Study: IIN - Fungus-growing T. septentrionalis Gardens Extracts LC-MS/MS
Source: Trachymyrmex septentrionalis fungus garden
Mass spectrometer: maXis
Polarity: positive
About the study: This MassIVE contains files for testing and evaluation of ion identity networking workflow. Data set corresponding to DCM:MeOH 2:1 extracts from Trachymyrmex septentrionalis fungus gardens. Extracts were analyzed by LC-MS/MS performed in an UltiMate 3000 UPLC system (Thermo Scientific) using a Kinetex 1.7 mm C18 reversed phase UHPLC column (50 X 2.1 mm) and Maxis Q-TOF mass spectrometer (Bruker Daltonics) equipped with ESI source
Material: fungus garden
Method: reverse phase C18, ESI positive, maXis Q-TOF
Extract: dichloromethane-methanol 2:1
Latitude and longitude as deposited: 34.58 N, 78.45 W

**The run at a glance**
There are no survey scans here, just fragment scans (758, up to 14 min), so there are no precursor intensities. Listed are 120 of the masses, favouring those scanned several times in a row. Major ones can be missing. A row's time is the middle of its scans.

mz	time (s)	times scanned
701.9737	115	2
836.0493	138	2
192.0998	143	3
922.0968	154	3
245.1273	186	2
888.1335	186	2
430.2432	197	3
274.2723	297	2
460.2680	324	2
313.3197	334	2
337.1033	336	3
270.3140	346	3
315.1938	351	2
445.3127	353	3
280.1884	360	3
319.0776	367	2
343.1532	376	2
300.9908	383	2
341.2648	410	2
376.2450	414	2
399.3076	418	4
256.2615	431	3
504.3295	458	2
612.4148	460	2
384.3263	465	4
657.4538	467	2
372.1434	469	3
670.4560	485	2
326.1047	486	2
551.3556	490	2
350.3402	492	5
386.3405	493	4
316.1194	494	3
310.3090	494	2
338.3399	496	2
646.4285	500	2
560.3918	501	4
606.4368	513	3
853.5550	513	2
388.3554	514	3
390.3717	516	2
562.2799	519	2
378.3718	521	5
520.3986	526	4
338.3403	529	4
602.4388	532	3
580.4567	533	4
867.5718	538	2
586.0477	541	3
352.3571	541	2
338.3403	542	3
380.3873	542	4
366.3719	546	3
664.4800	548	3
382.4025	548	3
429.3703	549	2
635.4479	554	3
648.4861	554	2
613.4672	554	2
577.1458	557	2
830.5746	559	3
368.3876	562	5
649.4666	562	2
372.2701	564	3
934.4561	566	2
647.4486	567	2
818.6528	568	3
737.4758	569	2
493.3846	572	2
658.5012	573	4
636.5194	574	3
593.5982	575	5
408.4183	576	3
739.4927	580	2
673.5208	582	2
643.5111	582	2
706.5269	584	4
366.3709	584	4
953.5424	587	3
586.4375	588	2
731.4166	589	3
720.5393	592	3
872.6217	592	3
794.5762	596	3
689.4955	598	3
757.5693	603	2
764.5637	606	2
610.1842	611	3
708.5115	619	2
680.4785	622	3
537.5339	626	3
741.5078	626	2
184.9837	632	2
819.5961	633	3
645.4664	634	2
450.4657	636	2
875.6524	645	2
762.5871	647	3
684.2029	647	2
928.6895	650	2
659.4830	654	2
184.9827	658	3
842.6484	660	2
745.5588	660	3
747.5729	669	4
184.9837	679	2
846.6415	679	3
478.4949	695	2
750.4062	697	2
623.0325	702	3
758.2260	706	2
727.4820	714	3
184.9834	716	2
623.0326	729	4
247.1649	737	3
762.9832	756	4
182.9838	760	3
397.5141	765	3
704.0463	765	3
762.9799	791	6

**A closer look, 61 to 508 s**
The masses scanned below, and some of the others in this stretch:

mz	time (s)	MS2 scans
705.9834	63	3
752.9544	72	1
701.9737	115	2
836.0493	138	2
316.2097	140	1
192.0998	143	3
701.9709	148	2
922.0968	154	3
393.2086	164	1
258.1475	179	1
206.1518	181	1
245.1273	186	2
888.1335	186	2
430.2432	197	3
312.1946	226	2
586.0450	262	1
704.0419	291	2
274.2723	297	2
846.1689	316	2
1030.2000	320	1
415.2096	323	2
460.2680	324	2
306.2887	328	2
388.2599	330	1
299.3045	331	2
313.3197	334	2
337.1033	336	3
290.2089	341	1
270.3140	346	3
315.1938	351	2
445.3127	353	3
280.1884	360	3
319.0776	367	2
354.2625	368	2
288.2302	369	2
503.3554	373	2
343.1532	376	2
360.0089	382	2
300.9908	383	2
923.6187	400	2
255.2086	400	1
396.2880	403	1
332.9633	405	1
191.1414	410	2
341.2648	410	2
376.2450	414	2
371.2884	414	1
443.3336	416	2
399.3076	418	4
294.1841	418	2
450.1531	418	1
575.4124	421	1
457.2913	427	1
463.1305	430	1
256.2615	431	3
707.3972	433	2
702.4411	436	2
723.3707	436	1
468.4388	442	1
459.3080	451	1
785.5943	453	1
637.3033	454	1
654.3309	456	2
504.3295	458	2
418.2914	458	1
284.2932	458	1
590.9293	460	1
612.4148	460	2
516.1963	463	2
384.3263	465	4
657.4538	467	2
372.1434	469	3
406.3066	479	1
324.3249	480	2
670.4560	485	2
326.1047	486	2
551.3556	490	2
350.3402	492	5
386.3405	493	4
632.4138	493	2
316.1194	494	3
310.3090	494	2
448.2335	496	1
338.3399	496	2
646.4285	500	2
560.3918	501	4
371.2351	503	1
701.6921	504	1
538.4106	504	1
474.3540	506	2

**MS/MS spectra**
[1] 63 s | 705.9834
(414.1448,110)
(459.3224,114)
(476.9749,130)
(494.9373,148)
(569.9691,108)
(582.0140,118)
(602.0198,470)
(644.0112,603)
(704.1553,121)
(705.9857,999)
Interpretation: Unknown.

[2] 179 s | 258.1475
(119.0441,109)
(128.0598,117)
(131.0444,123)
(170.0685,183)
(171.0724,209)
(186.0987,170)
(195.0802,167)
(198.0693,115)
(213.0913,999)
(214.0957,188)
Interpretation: The ion is C16H20NO2+. A better scan would help confirm this.

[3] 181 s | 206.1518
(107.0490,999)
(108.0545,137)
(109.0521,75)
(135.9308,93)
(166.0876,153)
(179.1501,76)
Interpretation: Best ion formula, uncertain: C13H20NO+. A better scan would help confirm this. (p = 0.67).
Peak formulas, by exact mass: 107.0490 C7H7O+ (C6H13N lost)

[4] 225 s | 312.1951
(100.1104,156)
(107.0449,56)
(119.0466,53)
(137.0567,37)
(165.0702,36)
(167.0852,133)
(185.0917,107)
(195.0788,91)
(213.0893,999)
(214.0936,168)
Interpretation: Best ion formula, uncertain: C20H26NO2+. (p = 0.88).
Peak formulas, by exact mass: 167.0852 C13H11+ | 195.0788 C14H11O+ | 213.0893 C14H13O2+ (C6H13N lost)

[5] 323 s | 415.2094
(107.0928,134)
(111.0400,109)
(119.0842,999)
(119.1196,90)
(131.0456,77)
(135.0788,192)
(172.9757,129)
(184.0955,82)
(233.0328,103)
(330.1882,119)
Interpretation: The ion is C22H32NaO6+. (p = 0.90).
Peak formulas, by exact mass: 131.0456 C7H8NaO+ | 135.0788 C7H12NaO+

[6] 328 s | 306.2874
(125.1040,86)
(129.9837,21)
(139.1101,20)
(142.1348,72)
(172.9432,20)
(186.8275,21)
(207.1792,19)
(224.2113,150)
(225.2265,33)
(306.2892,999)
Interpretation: Best ion formula, uncertain: C19H36N3+. A better scan would help confirm this.

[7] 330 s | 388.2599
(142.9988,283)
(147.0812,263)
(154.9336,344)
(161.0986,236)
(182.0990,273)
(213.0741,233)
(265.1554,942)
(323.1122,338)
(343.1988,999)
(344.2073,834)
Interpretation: Best ion formula, uncertain: C25H35NNaO+. This ion alone may not settle the call.

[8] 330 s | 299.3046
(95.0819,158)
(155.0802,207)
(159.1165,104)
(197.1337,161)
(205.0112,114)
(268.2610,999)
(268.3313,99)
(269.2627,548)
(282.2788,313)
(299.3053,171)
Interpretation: C18H39N2O+; most likely C18H38N2O as [M+H]+. No structure assigned. (p = 0.81).
Peak formulas, by exact mass: 268.2610 C17H34NO+ (CH5N lost) | 282.2788 C18H36NO+ (NH3 lost) | 299.3053 C18H39N2O+ (precursor)

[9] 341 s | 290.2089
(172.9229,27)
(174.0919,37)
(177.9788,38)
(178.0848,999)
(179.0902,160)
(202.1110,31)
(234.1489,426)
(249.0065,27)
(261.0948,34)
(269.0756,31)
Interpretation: Formula candidates: C18H28NO2+, score 0.48.

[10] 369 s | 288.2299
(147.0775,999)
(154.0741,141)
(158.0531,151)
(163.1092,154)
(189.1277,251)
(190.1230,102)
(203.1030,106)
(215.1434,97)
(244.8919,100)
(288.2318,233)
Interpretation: Best ion formula, uncertain: C19H30NO+. A better scan would help confirm this. Much of the strong signal is not assigned to this ion.

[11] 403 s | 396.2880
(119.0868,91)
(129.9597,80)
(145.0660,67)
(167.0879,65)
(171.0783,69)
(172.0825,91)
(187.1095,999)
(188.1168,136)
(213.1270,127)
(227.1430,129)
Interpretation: Best ion formula, uncertain: C26H38NO2+. Much of the strong signal is not assigned to this ion.

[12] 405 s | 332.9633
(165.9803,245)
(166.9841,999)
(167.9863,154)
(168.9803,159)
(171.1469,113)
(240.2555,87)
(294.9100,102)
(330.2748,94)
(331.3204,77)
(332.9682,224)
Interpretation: Reads as inorganic or metal-containing ion. (p = 0.80)

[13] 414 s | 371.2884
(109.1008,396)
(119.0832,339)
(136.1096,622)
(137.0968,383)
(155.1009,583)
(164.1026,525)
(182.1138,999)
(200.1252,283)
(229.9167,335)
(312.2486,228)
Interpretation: Best ion formula, uncertain: C20H39N2O4+. Much of the strong signal is not assigned to this ion.

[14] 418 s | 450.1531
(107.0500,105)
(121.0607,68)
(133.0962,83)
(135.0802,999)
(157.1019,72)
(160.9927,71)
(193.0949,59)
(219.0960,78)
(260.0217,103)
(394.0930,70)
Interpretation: By mass alone: 157.1019 C12H13+, 133.0962 C5H13N2O2+, 107.0500 C7H7O+.

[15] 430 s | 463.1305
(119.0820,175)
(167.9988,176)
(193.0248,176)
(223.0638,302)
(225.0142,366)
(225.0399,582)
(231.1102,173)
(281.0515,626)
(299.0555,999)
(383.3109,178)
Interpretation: Reads as siloxane background ion. (p = 0.90)

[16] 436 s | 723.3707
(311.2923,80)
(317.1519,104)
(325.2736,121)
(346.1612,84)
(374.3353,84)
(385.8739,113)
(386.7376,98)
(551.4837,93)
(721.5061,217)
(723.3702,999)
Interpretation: Best ion formula, uncertain: C36H60KO12+. This ion alone may not settle the call.

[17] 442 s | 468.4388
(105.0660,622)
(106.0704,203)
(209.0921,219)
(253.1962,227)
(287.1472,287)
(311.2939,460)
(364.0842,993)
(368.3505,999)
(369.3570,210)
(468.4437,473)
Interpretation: The ion is C29H58NO3+. A better scan would help confirm this. Much of the strong signal is not assigned to this ion.

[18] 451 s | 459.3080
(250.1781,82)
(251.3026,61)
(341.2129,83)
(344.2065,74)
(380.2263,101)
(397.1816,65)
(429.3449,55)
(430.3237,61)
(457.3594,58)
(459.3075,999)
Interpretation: Best ion formula, uncertain: C28H43O5+. A better scan would help confirm this.

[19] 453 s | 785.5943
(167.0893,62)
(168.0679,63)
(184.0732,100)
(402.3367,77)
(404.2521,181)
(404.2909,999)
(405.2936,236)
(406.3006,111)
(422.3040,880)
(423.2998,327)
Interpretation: C52H78N2NaO2+; most likely C26H39NO as [2M+Na]+. No structure assigned. This ion alone may not settle the call. (p = 0.75).
Peak formulas, by exact mass: 404.2909 C26H39NNaO+

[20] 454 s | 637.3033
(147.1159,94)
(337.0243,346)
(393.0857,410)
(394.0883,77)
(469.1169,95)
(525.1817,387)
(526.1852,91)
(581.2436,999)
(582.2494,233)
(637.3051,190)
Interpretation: Best ion formula, uncertain: C33H51O8P2+. (p = 0.58).
Peak formulas, by exact mass: 147.1159 C11H15+ | 393.0857 C15H23O8P2+ | 469.1169 C21H27O8P2+ | 525.1817 C25H35O8P2+ | 581.2436 C29H43O8P2+ (C4H8 lost) | 637.3051 C33H51O8P2+ (precursor)
Structure candidates for C33H50O8P2 [M+H]+, most likely first: CC(C)(C)c1ccc(OP2(=O)OCC3(CO2)COP(=O)(Oc2ccc(C(C)(C)C)cc2C(C)(C)C)OC3)c(C(C)(C)C)c1: 47% | something else: 53%

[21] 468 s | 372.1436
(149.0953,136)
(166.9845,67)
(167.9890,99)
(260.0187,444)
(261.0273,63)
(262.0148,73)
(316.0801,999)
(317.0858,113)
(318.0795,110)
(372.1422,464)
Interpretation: C21H26NOS2+; most likely C21H25NOS2 as [M+H]+. No structure assigned. (p = 0.92). Likely class: Benzothiazoles.
Peak formulas, by exact mass: 149.0953 C10H13O+ | 260.0187 C13H10NOS2+ | 316.0801 C17H18NOS2+ (C4H8 lost) | 372.1422 C21H26NOS2+ (precursor)
Structure candidates for C21H25NOS2 [M+H]+, most likely first: CC(C)(C)c1cc(Sc2nc3ccccc3s2)cc(C(C)(C)C)c1O (in silico): 10% | CC(C)(C)c1cc(Sc2nc3ccccc3s2)c(O)c(C(C)(C)C)c1 (in silico): 6% | something else: 84%

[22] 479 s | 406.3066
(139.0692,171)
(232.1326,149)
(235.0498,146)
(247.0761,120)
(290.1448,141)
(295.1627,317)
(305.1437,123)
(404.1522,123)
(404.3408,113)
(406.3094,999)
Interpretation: Best ion formula, uncertain: C26H41NNaO+. This ion alone may not settle the call. Much of the strong signal is not assigned to this ion.

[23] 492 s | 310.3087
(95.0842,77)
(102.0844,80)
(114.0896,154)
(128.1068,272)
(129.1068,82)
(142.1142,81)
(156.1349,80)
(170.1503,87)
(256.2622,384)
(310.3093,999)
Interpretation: Best ion formula, uncertain: C20H40NO+.

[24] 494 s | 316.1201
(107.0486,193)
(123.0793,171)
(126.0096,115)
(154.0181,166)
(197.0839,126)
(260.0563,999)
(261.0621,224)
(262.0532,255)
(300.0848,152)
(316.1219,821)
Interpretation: Tentatively Bumetrizole, Cc1cc(-n2nc3ccc(Cl)cc3n2)c(O)c(C(C)(C)C)c1 (C17H18ClN3O, [M+H]+). (p = 0.54). Likely class: Azoles. A better scan would help confirm this.
Peak formulas, by exact mass: 107.0486 C7H7O+ | 126.0096 C6H5ClN+ | 197.0839 C10H14ClN2+ | 260.0563 C13H11ClN3O+ (C4H8 lost) | 316.1219 C17H19ClN3O+ (precursor)
Structure candidates for C17H18ClN3O [M+H]+, most likely first: Bumetrizole, Cc1cc(-n2nc3ccc(Cl)cc3n2)c(O)c(C(C)(C)C)c1: 54% | something else: 46%

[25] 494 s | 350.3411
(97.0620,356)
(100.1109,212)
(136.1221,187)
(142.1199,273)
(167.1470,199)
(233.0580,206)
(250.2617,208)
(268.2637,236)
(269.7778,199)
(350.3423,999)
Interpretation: Best ion formula, uncertain: C23H44NO+. A better scan would help confirm this. Much of the strong signal is not assigned to this ion.

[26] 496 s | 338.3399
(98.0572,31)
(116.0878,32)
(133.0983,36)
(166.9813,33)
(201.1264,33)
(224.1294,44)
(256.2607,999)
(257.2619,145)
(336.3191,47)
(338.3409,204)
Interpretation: The ion is C22H44NO+. A better scan would help confirm this. Much of the strong signal is not assigned to this ion.

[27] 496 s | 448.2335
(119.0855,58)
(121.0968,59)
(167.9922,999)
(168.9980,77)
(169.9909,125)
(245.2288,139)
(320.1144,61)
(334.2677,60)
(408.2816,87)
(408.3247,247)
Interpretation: C25H38NO2S2+; most likely C25H37NO2S2 as [M+H]+. No structure assigned. A better scan would help confirm this. (p = 0.73).
Peak formulas, by exact mass: 119.0855 C9H11+ | 167.9922 C7H6NS2+ | 245.2288 C15H33S+ | 320.1144 C17H22NOS2+
Structure candidates for C25H37NO2S2 [M+H]+, most likely first: CCCCCCC(O)CC=CCCCCCCCC(=O)Sc1nc2ccccc2s1 (in silico): 14% | something else: 86%

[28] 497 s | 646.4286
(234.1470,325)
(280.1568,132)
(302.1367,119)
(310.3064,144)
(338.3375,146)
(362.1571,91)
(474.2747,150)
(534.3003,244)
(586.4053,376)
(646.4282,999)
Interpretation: Best ion formula, uncertain: C35H61NNaO8+. A better scan would help confirm this. (p = 0.73).
Peak formulas, by exact mass: 362.1571 C17H25NNaO6+ | 534.3003 C27H45NNaO8+ | 586.4053 C33H57NNaO6+ (C2H4O2 lost) | 646.4282 C35H61NNaO8+ (precursor)

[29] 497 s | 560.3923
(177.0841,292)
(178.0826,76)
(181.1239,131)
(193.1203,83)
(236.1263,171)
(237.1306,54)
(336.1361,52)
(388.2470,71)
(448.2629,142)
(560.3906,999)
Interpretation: C31H55NNaO6+; most likely C31H55NO6 as [M+Na]+. No structure assigned. A better scan would help confirm this. (p = 0.77).
Peak formulas, by exact mass: 178.0826 C8H13NNaO2+ | 193.1203 C10H18NaO2+ | 388.2470 C21H35NNaO4+ | 448.2629 C23H39NNaO6+

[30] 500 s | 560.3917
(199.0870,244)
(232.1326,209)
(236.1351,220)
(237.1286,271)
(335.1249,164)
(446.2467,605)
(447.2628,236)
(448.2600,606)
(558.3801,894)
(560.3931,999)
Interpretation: Best ion formula, uncertain: C31H55NNaO6+. A better scan would help confirm this.

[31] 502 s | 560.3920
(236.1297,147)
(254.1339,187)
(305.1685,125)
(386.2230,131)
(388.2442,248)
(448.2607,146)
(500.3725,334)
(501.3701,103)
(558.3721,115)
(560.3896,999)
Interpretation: C31H55NNaO6+; most likely C31H55NO6 as [M+Na]+. No structure assigned. (p = 0.80).
Peak formulas, by exact mass: 236.1297 C13H18NO3+ | 254.1339 C11H21NNaO4+ | 388.2442 C21H35NNaO4+ | 560.3896 C31H55NNaO6+ (precursor)

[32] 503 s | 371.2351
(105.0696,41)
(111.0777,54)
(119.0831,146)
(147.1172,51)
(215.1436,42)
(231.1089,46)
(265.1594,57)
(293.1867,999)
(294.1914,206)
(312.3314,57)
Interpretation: Neutral losses: C6H6 to 293.1867. By mass alone: 147.1172 C11H15+.

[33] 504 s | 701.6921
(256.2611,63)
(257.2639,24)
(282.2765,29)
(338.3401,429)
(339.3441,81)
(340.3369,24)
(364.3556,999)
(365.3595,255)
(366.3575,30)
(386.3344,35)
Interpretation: Formula candidates: C46H89N2O2+, score 0.60. If C46H89N2O2+: fragment formulas: 364.3556 C24H46NO+, 338.3401 C22H44NO+, 256.2611 C16H34NO+.

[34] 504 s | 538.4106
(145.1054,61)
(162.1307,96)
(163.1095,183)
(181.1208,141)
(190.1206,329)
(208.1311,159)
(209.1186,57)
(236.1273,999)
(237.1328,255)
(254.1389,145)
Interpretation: Comes out with scan 29, and together they fit one molecule, C31H55NO6, as [M+Na]+ there and [M+H]+ here. That would make the ion C31H56NO6+.
Peak formulas, by exact mass: 181.1208 C11H17O2+ | 209.1186 C12H17O3+ | 236.1273 C13H18NO3+ | 254.1389 C13H20NO4+

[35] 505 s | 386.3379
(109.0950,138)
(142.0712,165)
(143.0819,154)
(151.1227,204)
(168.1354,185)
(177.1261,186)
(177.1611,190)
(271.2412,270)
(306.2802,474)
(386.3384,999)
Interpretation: Best ion formula, uncertain: C26H44NO+. A better scan would help confirm this.

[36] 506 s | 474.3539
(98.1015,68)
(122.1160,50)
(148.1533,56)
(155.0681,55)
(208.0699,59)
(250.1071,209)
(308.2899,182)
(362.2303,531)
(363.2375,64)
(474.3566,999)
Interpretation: Best ion formula, uncertain: C27H49NNaO4+. This ion alone may not settle the call. (p = 0.72).
Peak formulas, by exact mass: 155.0681 C6H12NaO3+ | 308.2899 C18H39NNaO+ | 362.2303 C19H33NNaO4+ | 474.3566 C27H49NNaO4+ (precursor)

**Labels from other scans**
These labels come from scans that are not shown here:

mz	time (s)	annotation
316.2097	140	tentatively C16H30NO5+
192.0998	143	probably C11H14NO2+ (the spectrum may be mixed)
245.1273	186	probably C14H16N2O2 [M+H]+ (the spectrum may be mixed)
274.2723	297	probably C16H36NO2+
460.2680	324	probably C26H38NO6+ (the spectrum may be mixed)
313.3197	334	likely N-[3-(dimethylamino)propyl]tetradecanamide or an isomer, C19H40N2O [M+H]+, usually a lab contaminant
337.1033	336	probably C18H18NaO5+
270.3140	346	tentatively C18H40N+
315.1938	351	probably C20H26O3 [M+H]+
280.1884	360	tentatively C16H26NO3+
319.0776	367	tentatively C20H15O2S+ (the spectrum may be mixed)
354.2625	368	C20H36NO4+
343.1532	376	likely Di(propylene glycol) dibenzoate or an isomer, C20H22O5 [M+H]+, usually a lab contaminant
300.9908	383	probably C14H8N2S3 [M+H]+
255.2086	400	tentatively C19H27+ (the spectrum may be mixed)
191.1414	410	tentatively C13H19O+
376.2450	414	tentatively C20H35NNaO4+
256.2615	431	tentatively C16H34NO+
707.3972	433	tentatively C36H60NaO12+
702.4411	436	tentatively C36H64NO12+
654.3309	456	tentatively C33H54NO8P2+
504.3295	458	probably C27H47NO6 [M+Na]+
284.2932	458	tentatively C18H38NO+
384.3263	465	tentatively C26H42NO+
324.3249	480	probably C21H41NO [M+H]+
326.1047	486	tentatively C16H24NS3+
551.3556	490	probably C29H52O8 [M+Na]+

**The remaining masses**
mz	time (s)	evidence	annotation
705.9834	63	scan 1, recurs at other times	not assigned (perhaps background, or a peak's tail)
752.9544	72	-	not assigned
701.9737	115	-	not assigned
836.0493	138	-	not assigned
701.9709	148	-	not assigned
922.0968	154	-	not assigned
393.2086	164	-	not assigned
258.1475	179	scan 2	probably C16H20NO2+
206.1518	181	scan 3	tentatively C13H20NO+
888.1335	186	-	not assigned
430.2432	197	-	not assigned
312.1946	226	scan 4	tentatively C20H26NO2+
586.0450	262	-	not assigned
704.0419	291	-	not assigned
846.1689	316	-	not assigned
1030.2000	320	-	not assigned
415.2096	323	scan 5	C22H32NaO6+
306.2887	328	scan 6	tentatively C19H36N3+
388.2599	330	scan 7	tentatively C25H35NNaO+
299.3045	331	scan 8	probably C18H38N2O [M+H]+
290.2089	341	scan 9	not assigned
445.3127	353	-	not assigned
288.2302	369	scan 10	tentatively C19H30NO+ (the spectrum may be mixed)
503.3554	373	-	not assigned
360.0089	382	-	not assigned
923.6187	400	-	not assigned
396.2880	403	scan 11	tentatively C26H38NO2+ (the spectrum may be mixed)
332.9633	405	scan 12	probably an inorganic or metal-containing ion
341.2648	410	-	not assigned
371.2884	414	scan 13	tentatively C20H39N2O4+ (the spectrum may be mixed)
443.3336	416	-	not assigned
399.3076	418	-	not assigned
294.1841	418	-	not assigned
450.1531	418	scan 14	not assigned
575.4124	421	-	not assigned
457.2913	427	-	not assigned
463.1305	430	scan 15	probably a siloxane background ion
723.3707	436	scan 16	tentatively C36H60KO12+
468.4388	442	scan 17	probably C29H58NO3+ (the spectrum may be mixed)
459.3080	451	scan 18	tentatively C28H43O5+
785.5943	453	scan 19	probably C26H39NO [2M+Na]+
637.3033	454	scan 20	tentatively C33H51O8P2+
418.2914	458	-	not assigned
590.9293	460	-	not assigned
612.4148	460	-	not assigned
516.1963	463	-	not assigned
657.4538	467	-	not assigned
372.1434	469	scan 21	probably C21H25NOS2 [M+H]+
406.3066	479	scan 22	tentatively C26H41NNaO+ (the spectrum may be mixed)
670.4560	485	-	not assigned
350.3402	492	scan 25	tentatively C23H44NO+ (the spectrum may be mixed)
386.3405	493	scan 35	tentatively C26H44NO+
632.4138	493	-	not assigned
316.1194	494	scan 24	tentatively Bumetrizole, C17H18ClN3O [M+H]+, usually a lab contaminant
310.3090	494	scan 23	tentatively C20H40NO+
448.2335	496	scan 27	probably C25H37NO2S2 [M+H]+
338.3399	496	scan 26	probably C22H44NO+ (the spectrum may be mixed)
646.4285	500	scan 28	tentatively C35H61NNaO8+
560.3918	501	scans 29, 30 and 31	probably C31H55NO6 [M+Na]+
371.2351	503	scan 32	not assigned
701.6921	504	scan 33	not assigned
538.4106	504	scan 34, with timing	probably [M+H]+ of the molecule that gives 560.3918 (C31H55NO6)
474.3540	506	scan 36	tentatively C27H49NNaO4+

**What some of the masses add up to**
- At 501 s, 2 masses probably come from one molecule, C31H55NO6: 560.3918 [M+Na]+ and 538.4106 [M+H]+.